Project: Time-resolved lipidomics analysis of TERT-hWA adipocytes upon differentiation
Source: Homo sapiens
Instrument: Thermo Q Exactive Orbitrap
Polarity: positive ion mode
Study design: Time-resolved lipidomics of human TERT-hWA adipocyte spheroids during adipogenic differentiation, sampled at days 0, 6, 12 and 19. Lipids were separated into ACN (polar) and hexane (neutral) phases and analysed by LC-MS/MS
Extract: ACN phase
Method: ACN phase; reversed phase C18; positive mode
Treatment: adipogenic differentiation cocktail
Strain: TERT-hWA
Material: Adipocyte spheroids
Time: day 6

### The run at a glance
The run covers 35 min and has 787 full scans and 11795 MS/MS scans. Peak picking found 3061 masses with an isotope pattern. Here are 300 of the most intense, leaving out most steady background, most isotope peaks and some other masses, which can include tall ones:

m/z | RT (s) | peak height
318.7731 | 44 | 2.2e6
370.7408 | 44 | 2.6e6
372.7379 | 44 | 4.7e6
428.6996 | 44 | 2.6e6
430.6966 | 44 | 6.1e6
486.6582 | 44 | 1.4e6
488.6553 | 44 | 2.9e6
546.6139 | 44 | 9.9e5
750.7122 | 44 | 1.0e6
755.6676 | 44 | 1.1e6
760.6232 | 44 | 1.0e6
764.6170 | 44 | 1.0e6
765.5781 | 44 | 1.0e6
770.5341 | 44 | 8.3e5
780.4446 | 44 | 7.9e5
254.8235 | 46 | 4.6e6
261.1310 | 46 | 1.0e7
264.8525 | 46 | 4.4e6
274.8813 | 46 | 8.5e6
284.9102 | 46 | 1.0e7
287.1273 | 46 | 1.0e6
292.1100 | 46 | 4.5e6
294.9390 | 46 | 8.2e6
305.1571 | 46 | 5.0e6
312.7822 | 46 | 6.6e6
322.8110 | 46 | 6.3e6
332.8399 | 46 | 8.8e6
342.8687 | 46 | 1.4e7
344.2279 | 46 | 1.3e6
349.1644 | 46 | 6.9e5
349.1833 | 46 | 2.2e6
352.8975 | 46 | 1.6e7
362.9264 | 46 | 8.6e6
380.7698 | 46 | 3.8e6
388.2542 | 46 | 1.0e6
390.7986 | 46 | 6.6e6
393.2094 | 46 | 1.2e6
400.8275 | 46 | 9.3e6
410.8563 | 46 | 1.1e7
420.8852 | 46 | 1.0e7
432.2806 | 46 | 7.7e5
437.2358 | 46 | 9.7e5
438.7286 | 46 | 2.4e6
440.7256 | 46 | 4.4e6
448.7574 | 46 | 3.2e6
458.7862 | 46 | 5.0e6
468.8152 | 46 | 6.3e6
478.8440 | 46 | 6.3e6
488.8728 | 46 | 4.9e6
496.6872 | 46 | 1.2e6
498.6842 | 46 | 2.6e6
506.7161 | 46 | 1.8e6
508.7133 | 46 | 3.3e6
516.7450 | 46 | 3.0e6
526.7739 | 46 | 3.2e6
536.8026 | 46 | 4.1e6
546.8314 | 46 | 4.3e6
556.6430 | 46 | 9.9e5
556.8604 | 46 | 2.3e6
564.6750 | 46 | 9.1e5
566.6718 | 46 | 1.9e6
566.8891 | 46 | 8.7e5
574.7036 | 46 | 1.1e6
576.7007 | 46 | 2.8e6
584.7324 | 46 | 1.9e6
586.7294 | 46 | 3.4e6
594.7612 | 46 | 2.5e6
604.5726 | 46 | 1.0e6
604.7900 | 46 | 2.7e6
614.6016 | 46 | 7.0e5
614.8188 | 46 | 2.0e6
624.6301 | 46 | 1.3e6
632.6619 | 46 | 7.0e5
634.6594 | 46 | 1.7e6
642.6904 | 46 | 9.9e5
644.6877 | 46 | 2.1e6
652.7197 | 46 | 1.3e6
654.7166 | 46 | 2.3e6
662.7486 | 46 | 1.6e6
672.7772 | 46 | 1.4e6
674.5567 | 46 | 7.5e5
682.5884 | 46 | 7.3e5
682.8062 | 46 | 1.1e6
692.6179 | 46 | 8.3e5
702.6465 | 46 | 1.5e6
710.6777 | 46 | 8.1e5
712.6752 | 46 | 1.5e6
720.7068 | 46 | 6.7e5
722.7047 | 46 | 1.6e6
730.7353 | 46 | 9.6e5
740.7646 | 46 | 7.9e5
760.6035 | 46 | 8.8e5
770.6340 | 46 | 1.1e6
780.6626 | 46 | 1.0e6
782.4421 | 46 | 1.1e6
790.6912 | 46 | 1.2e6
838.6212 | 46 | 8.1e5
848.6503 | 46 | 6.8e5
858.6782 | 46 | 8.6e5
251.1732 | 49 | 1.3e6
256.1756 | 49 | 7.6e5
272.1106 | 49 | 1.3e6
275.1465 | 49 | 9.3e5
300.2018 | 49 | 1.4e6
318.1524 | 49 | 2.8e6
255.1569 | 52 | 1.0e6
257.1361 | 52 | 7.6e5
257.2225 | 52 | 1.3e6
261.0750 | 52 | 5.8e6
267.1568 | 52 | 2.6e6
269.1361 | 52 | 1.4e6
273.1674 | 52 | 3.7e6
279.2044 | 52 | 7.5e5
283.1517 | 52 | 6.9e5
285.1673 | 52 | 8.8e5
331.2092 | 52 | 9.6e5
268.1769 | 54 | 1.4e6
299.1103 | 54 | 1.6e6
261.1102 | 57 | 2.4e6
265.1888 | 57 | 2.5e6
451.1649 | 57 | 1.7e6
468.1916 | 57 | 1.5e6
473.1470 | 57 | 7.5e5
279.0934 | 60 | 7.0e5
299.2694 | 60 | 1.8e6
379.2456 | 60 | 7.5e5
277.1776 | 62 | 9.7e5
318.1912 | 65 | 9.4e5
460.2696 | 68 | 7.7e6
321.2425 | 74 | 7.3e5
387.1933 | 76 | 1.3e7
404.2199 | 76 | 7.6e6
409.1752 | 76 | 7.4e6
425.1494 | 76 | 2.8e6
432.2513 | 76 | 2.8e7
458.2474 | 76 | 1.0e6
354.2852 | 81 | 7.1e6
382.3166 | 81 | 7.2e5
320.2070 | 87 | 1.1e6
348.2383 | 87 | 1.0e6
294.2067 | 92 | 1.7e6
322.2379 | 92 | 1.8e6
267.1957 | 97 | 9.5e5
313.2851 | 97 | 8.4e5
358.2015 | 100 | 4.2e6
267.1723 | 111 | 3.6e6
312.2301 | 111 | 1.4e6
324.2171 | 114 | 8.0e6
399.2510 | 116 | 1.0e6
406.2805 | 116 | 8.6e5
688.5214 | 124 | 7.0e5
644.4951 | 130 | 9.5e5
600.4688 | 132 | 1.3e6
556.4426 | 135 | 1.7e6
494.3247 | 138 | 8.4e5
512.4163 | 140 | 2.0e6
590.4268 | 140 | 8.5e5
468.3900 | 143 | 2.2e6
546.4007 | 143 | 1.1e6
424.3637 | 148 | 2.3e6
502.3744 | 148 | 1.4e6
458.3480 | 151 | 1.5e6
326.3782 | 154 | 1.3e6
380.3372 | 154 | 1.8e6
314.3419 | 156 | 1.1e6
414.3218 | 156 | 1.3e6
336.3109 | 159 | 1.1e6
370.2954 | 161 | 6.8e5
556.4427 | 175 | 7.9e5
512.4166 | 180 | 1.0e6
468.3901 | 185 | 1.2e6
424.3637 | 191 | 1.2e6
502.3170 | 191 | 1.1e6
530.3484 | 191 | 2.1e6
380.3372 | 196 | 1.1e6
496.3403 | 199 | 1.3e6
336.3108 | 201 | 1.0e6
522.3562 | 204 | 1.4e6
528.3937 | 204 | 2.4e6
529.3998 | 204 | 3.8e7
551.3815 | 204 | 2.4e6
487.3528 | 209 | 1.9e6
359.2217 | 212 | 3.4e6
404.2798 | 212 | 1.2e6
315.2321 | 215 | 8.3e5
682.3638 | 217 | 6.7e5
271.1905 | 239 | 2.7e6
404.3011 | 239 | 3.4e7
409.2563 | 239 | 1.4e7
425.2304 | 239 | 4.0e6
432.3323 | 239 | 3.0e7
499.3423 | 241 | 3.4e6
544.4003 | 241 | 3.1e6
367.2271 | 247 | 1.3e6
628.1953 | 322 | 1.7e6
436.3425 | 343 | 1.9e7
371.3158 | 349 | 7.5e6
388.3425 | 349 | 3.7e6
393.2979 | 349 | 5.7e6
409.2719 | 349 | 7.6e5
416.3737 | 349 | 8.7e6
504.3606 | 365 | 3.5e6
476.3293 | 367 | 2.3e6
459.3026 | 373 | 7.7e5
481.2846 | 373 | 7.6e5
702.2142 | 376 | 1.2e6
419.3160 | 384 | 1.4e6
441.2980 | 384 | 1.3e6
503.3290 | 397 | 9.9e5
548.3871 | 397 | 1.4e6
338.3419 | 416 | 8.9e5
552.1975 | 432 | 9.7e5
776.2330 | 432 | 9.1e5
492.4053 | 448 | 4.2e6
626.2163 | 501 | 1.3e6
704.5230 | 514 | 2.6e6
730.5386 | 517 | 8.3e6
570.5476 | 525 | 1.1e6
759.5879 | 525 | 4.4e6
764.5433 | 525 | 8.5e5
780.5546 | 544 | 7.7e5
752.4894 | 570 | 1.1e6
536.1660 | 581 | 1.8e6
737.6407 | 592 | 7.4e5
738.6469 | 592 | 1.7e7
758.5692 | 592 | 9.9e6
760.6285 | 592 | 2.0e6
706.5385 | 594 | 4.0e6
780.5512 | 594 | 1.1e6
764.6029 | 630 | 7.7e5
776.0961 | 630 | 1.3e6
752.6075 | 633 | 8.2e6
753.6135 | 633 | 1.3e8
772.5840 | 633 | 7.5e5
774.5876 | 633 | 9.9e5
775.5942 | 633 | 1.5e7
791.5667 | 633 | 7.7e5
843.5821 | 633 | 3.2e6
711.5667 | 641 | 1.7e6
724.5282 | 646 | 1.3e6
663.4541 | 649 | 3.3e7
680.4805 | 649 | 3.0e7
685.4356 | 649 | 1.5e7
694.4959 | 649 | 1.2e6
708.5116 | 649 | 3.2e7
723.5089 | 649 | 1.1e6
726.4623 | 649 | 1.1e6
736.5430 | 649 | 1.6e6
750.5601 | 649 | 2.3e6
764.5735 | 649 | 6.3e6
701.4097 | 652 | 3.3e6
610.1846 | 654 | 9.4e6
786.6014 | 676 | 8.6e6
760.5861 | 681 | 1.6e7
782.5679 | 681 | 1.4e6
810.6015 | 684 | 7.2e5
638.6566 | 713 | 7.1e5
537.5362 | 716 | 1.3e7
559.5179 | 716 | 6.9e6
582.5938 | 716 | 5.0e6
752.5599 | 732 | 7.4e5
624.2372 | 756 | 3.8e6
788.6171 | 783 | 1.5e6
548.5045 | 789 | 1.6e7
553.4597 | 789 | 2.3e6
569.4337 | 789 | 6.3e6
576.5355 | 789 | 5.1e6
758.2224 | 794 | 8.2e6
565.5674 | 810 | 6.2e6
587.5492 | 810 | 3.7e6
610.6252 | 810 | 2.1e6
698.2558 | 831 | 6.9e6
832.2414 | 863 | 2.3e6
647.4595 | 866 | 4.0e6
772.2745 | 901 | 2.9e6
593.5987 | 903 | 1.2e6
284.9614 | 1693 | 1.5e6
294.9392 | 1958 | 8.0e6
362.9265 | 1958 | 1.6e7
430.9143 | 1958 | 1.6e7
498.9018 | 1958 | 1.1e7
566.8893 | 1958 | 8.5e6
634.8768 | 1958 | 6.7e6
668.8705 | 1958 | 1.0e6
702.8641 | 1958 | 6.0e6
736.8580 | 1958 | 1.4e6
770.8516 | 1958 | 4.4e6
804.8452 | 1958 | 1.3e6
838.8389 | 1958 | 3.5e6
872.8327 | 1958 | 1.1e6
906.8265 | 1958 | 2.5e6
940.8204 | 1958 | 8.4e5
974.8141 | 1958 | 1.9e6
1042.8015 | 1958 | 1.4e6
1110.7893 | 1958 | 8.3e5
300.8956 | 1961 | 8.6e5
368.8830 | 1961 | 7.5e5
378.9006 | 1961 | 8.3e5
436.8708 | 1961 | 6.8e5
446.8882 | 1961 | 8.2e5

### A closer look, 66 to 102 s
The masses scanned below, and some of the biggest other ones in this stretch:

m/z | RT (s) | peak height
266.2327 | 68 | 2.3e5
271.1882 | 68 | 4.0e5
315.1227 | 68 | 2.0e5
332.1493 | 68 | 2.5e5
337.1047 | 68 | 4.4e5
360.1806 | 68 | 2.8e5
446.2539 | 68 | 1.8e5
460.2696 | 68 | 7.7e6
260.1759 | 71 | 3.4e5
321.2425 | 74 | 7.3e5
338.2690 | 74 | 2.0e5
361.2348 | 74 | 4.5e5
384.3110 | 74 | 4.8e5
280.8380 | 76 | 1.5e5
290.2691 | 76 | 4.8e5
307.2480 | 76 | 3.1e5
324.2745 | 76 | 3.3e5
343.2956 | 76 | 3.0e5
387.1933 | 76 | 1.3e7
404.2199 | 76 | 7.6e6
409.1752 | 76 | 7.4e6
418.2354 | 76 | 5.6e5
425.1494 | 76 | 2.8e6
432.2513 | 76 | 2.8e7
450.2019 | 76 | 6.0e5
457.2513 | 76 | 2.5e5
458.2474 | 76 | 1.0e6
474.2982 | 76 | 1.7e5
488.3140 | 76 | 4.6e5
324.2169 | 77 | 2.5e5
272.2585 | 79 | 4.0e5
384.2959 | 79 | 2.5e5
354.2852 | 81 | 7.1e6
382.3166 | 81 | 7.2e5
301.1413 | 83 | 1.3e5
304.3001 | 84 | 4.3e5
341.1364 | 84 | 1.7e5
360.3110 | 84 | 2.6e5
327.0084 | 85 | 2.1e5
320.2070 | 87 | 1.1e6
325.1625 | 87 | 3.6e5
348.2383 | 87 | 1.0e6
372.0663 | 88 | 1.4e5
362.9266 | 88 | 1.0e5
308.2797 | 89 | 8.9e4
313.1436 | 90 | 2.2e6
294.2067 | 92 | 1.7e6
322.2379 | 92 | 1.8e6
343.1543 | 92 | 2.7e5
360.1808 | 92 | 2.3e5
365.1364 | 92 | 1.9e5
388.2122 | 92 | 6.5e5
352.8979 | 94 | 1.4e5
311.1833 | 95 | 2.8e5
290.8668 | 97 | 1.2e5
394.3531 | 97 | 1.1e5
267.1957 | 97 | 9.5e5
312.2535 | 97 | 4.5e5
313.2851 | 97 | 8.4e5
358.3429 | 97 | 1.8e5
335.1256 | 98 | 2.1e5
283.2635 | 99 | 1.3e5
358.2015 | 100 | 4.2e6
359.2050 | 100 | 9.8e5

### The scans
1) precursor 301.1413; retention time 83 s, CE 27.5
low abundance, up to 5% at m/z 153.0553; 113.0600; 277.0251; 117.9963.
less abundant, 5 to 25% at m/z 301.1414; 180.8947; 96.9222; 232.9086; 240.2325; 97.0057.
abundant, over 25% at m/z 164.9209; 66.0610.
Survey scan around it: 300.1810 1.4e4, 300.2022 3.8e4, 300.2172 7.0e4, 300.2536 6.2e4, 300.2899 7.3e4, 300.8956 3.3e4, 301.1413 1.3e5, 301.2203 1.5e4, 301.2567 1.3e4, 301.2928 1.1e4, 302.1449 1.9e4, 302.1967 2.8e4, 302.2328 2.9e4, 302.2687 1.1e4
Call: The ion is C16H22NaO4+. Another ion of the same compound would help confirm this. Much of the strong signal is not assigned to this ion. The spectrum may be mixed.

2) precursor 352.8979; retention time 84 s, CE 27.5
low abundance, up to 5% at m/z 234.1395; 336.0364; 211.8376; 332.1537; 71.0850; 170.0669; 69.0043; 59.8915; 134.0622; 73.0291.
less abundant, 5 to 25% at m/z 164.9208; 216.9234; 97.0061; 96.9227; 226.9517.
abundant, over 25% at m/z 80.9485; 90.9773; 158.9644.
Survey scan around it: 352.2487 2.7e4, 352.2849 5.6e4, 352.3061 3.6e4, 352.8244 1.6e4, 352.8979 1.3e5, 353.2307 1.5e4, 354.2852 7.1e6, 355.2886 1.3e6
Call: Likely inorganic or metal-containing ion. Confidence 0.80.

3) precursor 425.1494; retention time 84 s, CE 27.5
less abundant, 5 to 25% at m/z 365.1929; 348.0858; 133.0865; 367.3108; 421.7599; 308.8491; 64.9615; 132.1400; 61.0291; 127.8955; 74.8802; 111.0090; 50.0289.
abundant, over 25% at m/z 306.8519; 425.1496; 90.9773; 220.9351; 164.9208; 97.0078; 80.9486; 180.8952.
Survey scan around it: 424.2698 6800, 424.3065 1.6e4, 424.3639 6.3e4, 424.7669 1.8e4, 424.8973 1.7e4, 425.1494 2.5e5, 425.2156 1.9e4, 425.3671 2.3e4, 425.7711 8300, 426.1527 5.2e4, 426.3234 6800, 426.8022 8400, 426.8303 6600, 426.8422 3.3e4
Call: Tentative composition C21H26KN2O5+. Another ion of the same compound would help confirm this. Much of the strong signal is not assigned to this ion.

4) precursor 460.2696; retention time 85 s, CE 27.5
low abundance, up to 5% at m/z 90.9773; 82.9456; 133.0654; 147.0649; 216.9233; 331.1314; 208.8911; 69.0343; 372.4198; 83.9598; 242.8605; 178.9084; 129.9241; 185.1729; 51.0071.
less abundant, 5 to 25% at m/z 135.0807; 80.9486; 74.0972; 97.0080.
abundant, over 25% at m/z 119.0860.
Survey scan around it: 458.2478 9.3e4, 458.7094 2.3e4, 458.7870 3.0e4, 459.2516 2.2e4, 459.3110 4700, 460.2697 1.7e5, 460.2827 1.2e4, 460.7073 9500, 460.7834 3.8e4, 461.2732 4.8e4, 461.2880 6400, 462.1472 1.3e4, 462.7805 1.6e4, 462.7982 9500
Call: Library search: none. Candidate ion formulas, none certain: C26H38NO6+, score 0.09. Small ions: 135.0807 C9H11O+, 119.0860 C9H11+.

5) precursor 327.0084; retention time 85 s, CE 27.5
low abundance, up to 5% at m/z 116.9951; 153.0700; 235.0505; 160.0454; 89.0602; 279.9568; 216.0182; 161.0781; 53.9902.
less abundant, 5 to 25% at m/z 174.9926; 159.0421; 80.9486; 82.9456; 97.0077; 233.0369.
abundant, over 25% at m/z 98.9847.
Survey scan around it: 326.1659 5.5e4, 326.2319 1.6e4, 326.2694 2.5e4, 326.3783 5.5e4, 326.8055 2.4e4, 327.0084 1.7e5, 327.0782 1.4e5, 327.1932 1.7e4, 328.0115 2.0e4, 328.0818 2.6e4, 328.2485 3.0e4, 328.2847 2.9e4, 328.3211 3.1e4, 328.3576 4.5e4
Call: Tentative composition C9H19Cl3O4P+. The spectrum may be mixed.

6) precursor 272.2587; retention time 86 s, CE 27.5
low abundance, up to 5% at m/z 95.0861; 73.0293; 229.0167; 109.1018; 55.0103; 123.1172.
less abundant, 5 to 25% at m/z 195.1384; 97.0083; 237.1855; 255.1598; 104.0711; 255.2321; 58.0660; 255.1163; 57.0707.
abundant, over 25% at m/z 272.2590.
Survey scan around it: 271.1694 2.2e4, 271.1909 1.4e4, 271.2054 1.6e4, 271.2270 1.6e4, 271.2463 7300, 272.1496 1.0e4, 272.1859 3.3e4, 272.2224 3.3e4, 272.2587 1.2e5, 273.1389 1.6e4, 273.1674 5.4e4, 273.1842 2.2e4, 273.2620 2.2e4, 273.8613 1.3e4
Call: The ion is C16H34NO2+.

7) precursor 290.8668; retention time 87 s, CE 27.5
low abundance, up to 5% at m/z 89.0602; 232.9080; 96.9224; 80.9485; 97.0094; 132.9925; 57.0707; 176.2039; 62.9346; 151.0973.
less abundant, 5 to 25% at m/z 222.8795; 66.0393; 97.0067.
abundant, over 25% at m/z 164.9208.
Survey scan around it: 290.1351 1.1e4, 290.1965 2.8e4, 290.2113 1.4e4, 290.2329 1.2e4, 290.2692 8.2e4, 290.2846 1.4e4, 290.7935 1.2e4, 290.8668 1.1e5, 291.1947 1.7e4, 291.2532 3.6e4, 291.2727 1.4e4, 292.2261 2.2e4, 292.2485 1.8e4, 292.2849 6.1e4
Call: Likely inorganic or metal-containing ion. Confidence 0.80. The spectrum may be mixed.

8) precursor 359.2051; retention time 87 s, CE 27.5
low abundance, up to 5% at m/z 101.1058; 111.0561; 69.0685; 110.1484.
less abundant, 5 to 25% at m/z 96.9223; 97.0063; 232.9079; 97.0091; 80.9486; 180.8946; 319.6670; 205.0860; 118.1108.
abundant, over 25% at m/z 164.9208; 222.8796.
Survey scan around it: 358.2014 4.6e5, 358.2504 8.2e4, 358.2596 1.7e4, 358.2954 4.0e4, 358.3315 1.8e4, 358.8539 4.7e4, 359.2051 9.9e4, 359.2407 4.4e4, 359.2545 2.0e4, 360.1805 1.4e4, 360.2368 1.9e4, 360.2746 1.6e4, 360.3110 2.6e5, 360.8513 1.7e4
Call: Tentative composition C21H28NO4+. The selected precursor is its M+1 isotope peak. The spectrum may be mixed.

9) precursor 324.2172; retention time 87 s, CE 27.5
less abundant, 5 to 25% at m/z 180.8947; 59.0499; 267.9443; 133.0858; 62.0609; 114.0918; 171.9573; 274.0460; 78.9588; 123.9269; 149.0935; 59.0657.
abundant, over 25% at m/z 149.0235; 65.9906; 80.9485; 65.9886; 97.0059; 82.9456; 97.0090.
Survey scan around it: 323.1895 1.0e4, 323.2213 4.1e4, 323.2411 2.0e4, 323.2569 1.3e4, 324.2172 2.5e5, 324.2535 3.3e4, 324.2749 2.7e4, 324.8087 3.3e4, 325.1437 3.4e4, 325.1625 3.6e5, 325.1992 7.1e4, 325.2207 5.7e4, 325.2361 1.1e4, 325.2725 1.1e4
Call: The ion is C18H30NO4+. A better scan would help confirm this. Much of the strong signal is not assigned to this ion.

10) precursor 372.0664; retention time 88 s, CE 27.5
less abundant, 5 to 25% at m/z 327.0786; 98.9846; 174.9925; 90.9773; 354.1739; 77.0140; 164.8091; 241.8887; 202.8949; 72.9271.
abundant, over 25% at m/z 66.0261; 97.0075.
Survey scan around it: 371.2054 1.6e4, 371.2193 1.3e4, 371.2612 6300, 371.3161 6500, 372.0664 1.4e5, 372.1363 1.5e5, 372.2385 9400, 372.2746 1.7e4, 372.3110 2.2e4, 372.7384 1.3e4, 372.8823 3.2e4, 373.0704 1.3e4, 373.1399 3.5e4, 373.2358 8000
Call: Likely inorganic or metal-containing ion. A better scan would help confirm this. Confidence 0.78. The spectrum may be mixed.

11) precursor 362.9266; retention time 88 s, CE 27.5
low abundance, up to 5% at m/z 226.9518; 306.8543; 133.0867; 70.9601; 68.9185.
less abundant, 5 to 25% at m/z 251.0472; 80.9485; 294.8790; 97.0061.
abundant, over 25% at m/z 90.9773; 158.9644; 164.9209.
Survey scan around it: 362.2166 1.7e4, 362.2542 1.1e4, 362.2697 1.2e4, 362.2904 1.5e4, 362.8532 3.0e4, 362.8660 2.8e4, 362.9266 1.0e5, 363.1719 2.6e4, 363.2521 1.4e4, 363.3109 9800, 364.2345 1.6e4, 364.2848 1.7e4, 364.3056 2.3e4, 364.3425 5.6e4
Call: Likely salt cluster ion. Confidence 0.80. The spectrum may be mixed.

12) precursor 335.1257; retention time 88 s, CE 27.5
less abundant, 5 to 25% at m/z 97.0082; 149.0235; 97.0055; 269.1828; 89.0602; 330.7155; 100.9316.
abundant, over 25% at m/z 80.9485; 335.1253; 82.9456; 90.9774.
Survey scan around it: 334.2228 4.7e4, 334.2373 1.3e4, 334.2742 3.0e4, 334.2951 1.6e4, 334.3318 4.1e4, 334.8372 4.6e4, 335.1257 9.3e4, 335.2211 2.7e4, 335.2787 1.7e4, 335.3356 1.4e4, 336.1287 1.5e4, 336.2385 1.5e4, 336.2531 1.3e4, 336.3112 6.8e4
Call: The ion is C19H20NaO4+. Another ion of the same compound would help confirm this. Much of the strong signal is not assigned to this ion. The spectrum may be mixed.

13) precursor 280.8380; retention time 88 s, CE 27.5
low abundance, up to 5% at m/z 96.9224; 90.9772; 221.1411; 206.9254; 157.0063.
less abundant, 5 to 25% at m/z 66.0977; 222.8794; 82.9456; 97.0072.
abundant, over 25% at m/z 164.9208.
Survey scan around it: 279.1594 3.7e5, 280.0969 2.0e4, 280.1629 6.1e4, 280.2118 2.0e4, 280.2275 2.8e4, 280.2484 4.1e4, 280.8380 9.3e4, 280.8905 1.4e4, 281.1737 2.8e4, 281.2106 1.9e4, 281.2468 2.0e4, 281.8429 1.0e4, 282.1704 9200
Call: Likely inorganic or metal-containing ion. Confidence 0.80. The spectrum may be mixed.

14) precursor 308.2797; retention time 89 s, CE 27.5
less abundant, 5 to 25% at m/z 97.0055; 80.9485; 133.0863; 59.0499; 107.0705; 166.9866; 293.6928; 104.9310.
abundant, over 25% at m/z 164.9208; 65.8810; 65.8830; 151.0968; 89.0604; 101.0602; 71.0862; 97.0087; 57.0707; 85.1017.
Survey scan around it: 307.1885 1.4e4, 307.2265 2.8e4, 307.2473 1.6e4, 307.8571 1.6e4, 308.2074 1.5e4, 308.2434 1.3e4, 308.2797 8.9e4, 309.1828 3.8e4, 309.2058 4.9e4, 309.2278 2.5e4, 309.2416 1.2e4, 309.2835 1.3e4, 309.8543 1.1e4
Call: Ion C16H38NO4+, likely [M+NH4]+ of C16H34O4; structure open. Much of the strong signal is not assigned to this ion.

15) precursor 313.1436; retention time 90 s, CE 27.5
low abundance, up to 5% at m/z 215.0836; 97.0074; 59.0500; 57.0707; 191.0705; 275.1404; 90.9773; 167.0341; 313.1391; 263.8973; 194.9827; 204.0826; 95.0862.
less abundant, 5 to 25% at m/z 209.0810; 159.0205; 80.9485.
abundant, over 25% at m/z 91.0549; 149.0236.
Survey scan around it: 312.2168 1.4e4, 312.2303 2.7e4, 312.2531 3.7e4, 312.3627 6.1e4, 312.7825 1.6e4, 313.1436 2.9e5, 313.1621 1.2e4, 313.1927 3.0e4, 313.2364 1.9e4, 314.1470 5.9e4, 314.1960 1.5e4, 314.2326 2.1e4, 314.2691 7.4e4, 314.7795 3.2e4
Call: [M+H]+ of C19H20O4; probably Benzyl butyl phthalate, CCCCOC(=O)c1ccccc1C(=O)OCc1ccccc1 or a near isomer. Confidence 0.83. Class: Benzene and substituted derivatives.
Peak formulas, by exact mass: m/z 209.0810 C11H13O4+ | m/z 149.0236 C8H5O3+ | m/z 91.0549 C7H7+

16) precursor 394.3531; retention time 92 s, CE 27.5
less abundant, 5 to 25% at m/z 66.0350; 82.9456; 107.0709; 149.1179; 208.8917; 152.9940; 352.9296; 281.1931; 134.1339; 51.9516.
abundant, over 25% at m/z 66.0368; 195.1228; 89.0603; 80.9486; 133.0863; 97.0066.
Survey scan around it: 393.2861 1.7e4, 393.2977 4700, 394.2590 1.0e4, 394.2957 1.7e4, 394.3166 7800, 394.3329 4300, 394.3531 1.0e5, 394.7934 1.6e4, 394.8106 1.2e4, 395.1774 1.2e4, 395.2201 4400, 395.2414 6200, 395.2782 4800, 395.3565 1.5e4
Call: Ion C21H48NO5+, likely [M+NH4]+ of C21H44O5; structure open. Confidence 0.91. Class: Organooxygen compounds. A better scan would help confirm this.
Peak formulas, by exact mass: m/z 195.1228 C8H19O5+ | m/z 149.1179 C7H17O3+ | m/z 107.0709 C4H11O3+
Possible structures for C21H44O5 [M+NH4]+ (probability): 2-[2-[2-(2-tridecoxyethoxy)ethoxy]ethoxy]ethanol, CCCCCCCCCCCCCOCCOCCOCCOCCO (0.12) | 2-[2-[2-(2-tridecan-7-yloxyethoxy)ethoxy]ethoxy]ethanol, CCCCCCC(CCCCCC)OCCOCCOCCOCCO (0.06) | CCCCCCCCCCCC(C)OCCOCCOCCOCCO (in silico) (0.04) | something else (0.78)

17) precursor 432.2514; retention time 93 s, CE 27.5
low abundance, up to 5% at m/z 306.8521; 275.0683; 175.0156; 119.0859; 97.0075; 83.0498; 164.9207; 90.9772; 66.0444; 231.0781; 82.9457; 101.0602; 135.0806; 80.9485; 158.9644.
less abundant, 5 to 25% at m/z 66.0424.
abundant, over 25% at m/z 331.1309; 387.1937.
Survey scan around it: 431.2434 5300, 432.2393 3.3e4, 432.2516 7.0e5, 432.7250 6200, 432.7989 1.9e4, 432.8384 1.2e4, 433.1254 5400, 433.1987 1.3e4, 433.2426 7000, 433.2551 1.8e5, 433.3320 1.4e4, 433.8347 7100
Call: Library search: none. Candidate ion formulas, none certain: C21H39NO6P+, score 0.78. Top candidate: [M+H]+ of C21H38NO6P. Assuming C21H39NO6P+: assigned product ions: 387.1937 C19H32O6P+, 331.1309 C15H24O6P+, 275.0683 C11H16O6P+. Losses from the precursor: C2H7N to 387.1937.

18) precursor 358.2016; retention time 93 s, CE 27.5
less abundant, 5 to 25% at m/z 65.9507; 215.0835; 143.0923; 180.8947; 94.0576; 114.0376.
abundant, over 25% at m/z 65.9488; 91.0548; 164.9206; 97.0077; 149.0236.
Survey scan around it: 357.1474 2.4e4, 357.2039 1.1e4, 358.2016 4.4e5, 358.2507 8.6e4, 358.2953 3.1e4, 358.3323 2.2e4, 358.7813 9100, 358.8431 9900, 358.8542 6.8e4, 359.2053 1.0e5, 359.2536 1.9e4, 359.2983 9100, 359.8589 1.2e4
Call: Tentative composition C21H28NO4+. A better scan would help confirm this. Much of the strong signal is not assigned to this ion.

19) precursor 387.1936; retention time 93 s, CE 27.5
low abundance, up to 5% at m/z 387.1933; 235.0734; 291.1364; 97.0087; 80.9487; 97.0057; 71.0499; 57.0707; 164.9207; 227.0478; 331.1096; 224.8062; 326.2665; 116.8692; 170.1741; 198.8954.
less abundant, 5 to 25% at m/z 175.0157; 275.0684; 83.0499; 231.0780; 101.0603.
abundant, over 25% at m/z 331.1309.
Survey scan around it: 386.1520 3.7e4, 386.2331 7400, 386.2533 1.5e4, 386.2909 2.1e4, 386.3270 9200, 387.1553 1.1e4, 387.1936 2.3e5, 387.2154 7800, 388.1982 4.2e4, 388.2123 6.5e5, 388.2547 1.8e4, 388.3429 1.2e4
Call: Comes out with scan 3, and together they fit one molecule, C21H26N2O5, as [M+K]+ there and [M+H]+ here. Without that clue: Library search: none. Candidate ion formulas, none certain: C19H32O6P+, score 0.76. Top candidate: [M+H]+ of C19H31O6P. Assuming C19H32O6P+: assigned product ions: 331.1309 C15H24O6P+, 275.0684 C11H16O6P+, 231.0780 C10H16O4P+, 175.0157 C6H8O4P+, 101.0603 C5H9O2+, 83.0499 C5H7O+. Losses from the precursor: C4H8 to 331.1309.

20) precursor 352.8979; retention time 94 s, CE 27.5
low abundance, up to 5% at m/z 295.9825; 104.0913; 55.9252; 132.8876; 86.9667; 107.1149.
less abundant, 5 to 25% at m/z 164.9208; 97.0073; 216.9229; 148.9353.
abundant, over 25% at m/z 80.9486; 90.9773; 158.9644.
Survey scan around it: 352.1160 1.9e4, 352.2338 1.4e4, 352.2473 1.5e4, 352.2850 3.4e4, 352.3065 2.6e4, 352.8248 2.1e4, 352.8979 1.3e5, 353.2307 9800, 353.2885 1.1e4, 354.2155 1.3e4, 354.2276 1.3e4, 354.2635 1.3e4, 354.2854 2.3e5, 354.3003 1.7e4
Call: Likely inorganic or metal-containing ion. Confidence 0.80.

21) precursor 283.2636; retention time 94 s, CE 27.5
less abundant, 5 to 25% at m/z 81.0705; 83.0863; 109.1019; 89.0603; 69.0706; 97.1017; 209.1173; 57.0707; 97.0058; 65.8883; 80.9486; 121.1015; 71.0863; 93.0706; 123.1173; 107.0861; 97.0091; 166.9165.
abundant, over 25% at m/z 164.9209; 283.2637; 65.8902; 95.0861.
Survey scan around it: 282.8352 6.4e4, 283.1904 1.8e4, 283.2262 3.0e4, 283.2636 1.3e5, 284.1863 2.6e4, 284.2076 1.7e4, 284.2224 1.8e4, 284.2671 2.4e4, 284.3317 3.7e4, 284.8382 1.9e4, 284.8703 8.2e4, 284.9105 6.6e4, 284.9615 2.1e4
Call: Ion C18H35O2+, likely [M+H]+ of C18H34O2; structure open. The spectrum may be mixed.

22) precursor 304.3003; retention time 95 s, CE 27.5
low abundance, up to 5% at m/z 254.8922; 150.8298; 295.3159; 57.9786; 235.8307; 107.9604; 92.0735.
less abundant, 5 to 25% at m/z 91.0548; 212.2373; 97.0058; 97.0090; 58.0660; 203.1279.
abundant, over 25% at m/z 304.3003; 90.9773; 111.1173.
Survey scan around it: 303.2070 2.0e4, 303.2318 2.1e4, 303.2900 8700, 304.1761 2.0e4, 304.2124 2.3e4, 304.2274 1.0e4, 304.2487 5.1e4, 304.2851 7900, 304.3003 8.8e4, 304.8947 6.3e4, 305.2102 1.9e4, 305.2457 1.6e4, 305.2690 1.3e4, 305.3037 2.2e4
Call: The ion is C21H38N+. A better scan would help confirm this. The spectrum may be mixed.

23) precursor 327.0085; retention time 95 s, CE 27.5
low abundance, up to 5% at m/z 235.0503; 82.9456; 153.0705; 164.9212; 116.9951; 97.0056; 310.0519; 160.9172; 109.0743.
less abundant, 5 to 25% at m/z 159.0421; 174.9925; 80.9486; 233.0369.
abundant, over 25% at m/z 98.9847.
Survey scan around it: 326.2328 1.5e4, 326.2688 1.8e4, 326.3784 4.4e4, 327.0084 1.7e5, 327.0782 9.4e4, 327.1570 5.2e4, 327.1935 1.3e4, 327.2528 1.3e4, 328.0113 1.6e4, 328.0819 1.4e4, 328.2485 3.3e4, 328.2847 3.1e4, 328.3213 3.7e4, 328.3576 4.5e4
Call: Tentative composition C9H19Cl3O4P+. The spectrum may be mixed.

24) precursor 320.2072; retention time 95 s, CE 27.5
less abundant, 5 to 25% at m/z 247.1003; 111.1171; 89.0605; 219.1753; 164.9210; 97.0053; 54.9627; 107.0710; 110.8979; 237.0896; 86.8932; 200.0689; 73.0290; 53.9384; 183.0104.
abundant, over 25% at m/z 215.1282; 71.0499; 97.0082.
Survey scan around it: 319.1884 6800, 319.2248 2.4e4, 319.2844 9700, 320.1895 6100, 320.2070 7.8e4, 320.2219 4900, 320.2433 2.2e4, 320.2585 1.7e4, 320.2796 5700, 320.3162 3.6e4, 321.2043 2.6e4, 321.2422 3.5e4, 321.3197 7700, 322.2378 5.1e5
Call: [M+NH4]+ of C15H26O6, probably Tributyrin (C4:0), CCCC(=O)OCC(COC(=O)CCC)OC(=O)CCC. A better scan would help confirm this. Confidence 0.75. The spectrum may be mixed.
Peak formulas, by exact mass: m/z 215.1282 C11H19O4+ | m/z 111.1171 C8H15+ | m/z 107.0710 C4H11O3+ | m/z 89.0605 C4H9O2+ from *OC(=O)CCC | m/z 73.0290 C3H5O2+ | m/z 71.0499 C4H7O+ from *C(=O)CCC
Possible structures for C15H26O6 [M+NH4]+ (probability): Tributyrin (C4:0), CCCC(=O)OCC(COC(=O)CCC)OC(=O)CCC (0.75) | 2,3-bis(2-methylpropanoyloxy)propyl 2-methylpropanoate, CC(C)C(=O)OCC(COC(=O)C(C)C)OC(=O)C(C)C (0.04) | something else (0.21)

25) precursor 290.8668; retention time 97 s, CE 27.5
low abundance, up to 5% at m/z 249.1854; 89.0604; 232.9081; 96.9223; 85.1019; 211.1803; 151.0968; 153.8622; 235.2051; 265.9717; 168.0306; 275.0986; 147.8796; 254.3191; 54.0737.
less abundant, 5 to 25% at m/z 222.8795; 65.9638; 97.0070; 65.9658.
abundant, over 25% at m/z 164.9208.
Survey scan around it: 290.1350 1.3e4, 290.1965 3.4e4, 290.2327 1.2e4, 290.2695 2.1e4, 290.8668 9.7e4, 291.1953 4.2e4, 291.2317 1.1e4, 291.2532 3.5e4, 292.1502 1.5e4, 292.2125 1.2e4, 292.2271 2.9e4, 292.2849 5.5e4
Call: Likely inorganic or metal-containing ion. Confidence 0.80. The spectrum may be mixed.

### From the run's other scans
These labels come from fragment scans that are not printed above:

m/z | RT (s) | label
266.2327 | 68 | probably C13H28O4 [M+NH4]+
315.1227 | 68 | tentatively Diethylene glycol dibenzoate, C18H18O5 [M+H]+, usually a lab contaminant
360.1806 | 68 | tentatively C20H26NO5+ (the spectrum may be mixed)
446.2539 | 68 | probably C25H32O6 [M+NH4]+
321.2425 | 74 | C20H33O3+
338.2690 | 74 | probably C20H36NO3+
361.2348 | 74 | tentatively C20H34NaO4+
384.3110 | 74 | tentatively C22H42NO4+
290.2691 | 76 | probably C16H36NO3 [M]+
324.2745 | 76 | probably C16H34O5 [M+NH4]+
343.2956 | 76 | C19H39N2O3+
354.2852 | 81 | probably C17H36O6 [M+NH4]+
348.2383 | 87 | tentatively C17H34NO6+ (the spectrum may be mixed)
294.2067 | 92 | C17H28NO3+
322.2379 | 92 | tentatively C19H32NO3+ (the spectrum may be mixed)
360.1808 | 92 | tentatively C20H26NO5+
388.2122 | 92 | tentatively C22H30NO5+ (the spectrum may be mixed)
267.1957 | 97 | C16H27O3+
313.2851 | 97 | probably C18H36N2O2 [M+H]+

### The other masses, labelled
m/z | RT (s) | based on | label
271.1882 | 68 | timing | probably [M+Na]+ of the molecule that gives 266.2327 (C13H28O4)
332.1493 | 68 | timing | probably [M+NH4]+ of the molecule that gives 315.1227 (tentatively Diethylene glycol dibenzoate), usually a lab contaminant
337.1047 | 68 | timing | probably [M+Na]+ of the molecule that gives 315.1227 (tentatively Diethylene glycol dibenzoate), usually a lab contaminant
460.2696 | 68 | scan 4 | unknown
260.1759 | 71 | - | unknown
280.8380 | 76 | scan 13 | probably an inorganic or metal-containing ion
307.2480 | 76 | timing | probably [M+H]+ of the molecule that gives 324.2745 (C16H34O5)
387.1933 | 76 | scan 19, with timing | probably [M+H]+ of the molecule that gives 425.1494 (tentatively C21H26N2O5)
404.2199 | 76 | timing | probably [M+NH4]+ of the molecule that gives 425.1494 (tentatively C21H26N2O5)
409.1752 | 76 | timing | probably [M+Na]+ of the molecule that gives 425.1494 (tentatively C21H26N2O5)
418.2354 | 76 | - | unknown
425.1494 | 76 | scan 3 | tentatively C21H26KN2O5+ (the spectrum may be mixed), which with 387.1933, 409.1752 and 404.2199 fits [M+K]+ of C21H26N2O5
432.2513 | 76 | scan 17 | unknown
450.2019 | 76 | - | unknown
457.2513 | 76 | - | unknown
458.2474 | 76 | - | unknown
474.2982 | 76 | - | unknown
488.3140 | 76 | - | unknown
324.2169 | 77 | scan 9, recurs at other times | probably C18H30NO4+ (the spectrum may be mixed) (perhaps background, or a peak's tail)
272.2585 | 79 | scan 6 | probably C16H34NO2+
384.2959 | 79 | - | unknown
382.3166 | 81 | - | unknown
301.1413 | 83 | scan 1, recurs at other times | probably C16H22NaO4+ (the spectrum may be mixed) (perhaps background, or a peak's tail)
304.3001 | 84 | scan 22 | probably C21H38N+ (the spectrum may be mixed)
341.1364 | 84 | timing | probably [M+K]+ of the molecule that gives 320.2070 (likely Tributyrin (C4:0))
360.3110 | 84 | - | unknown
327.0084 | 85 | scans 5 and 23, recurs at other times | tentatively C9H19Cl3O4P+ (the spectrum may be mixed) (perhaps background, or a peak's tail)
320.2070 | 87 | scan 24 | likely Tributyrin (C4:0), C15H26O6 [M+NH4]+ (the spectrum may be mixed)
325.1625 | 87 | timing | probably [M+Na]+ of the molecule that gives 320.2070 (likely Tributyrin (C4:0))
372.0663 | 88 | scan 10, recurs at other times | probably an inorganic or metal-containing ion (perhaps background, or a peak's tail)
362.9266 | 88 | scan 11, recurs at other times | probably a salt cluster ion (perhaps background, or a peak's tail)
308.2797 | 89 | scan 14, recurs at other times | probably C16H34O4 [M+NH4]+ (the spectrum may be mixed) (perhaps background, or a peak's tail)
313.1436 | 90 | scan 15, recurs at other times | likely Benzyl butyl phthalate or an isomer, C19H20O4 [M+H]+, usually a lab contaminant (perhaps background, or a peak's tail)
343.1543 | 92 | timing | probably [M+H]+ of the molecule that gives 360.1808 (tentatively C20H22O5)
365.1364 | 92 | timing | probably [M+Na]+ of the molecule that gives 360.1808 (tentatively C20H22O5)
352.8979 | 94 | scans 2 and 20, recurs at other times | probably an inorganic or metal-containing ion (perhaps background, or a peak's tail)
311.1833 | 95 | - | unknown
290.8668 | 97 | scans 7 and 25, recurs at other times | probably an inorganic or metal-containing ion (perhaps background, or a peak's tail)
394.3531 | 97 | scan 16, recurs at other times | probably C21H44O5 [M+NH4]+ (perhaps background, or a peak's tail)
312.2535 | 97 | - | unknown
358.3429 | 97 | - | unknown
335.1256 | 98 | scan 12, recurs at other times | probably C19H20NaO4+ (the spectrum may be mixed) (perhaps background, or a peak's tail)
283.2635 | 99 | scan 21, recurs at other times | probably C18H34O2 [M+H]+ (the spectrum may be mixed) (perhaps background, or a peak's tail)
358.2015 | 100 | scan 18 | tentatively C21H28NO4+ (the spectrum may be mixed)
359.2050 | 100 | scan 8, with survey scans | probably an isotope peak of 358.2015

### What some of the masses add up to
- At 68 s, 3 masses probably come from one molecule, tentatively Diethylene glycol dibenzoate (C18H18O5), usually a lab contaminant: 315.1227 [M+H]+, 337.1047 [M+Na]+ and 332.1493 [M+NH4]+.
- At 68 s, 2 masses probably come from one molecule, C13H28O4: 266.2327 [M+NH4]+ and 271.1882 [M+Na]+.
- At 76 s, 2 masses probably come from one molecule, C16H34O5: 324.2745 [M+NH4]+ and 307.2480 [M+H]+.
- At 76 s, 4 masses probably come from one molecule, C21H26N2O5: 425.1494 [M+K]+, 387.1933 [M+H]+, 409.1752 [M+Na]+ and 404.2199 [M+NH4]+.
- At 87 s, 3 masses probably come from one molecule, likely Tributyrin (C4:0) (C15H26O6): 320.2070 [M+NH4]+, 325.1625 [M+Na]+ and 341.1364 [M+K]+.
- At 92 s, 3 masses probably come from one molecule, C20H22O5: 360.1808 [M+NH4]+, 343.1543 [M+H]+ and 365.1364 [M+Na]+.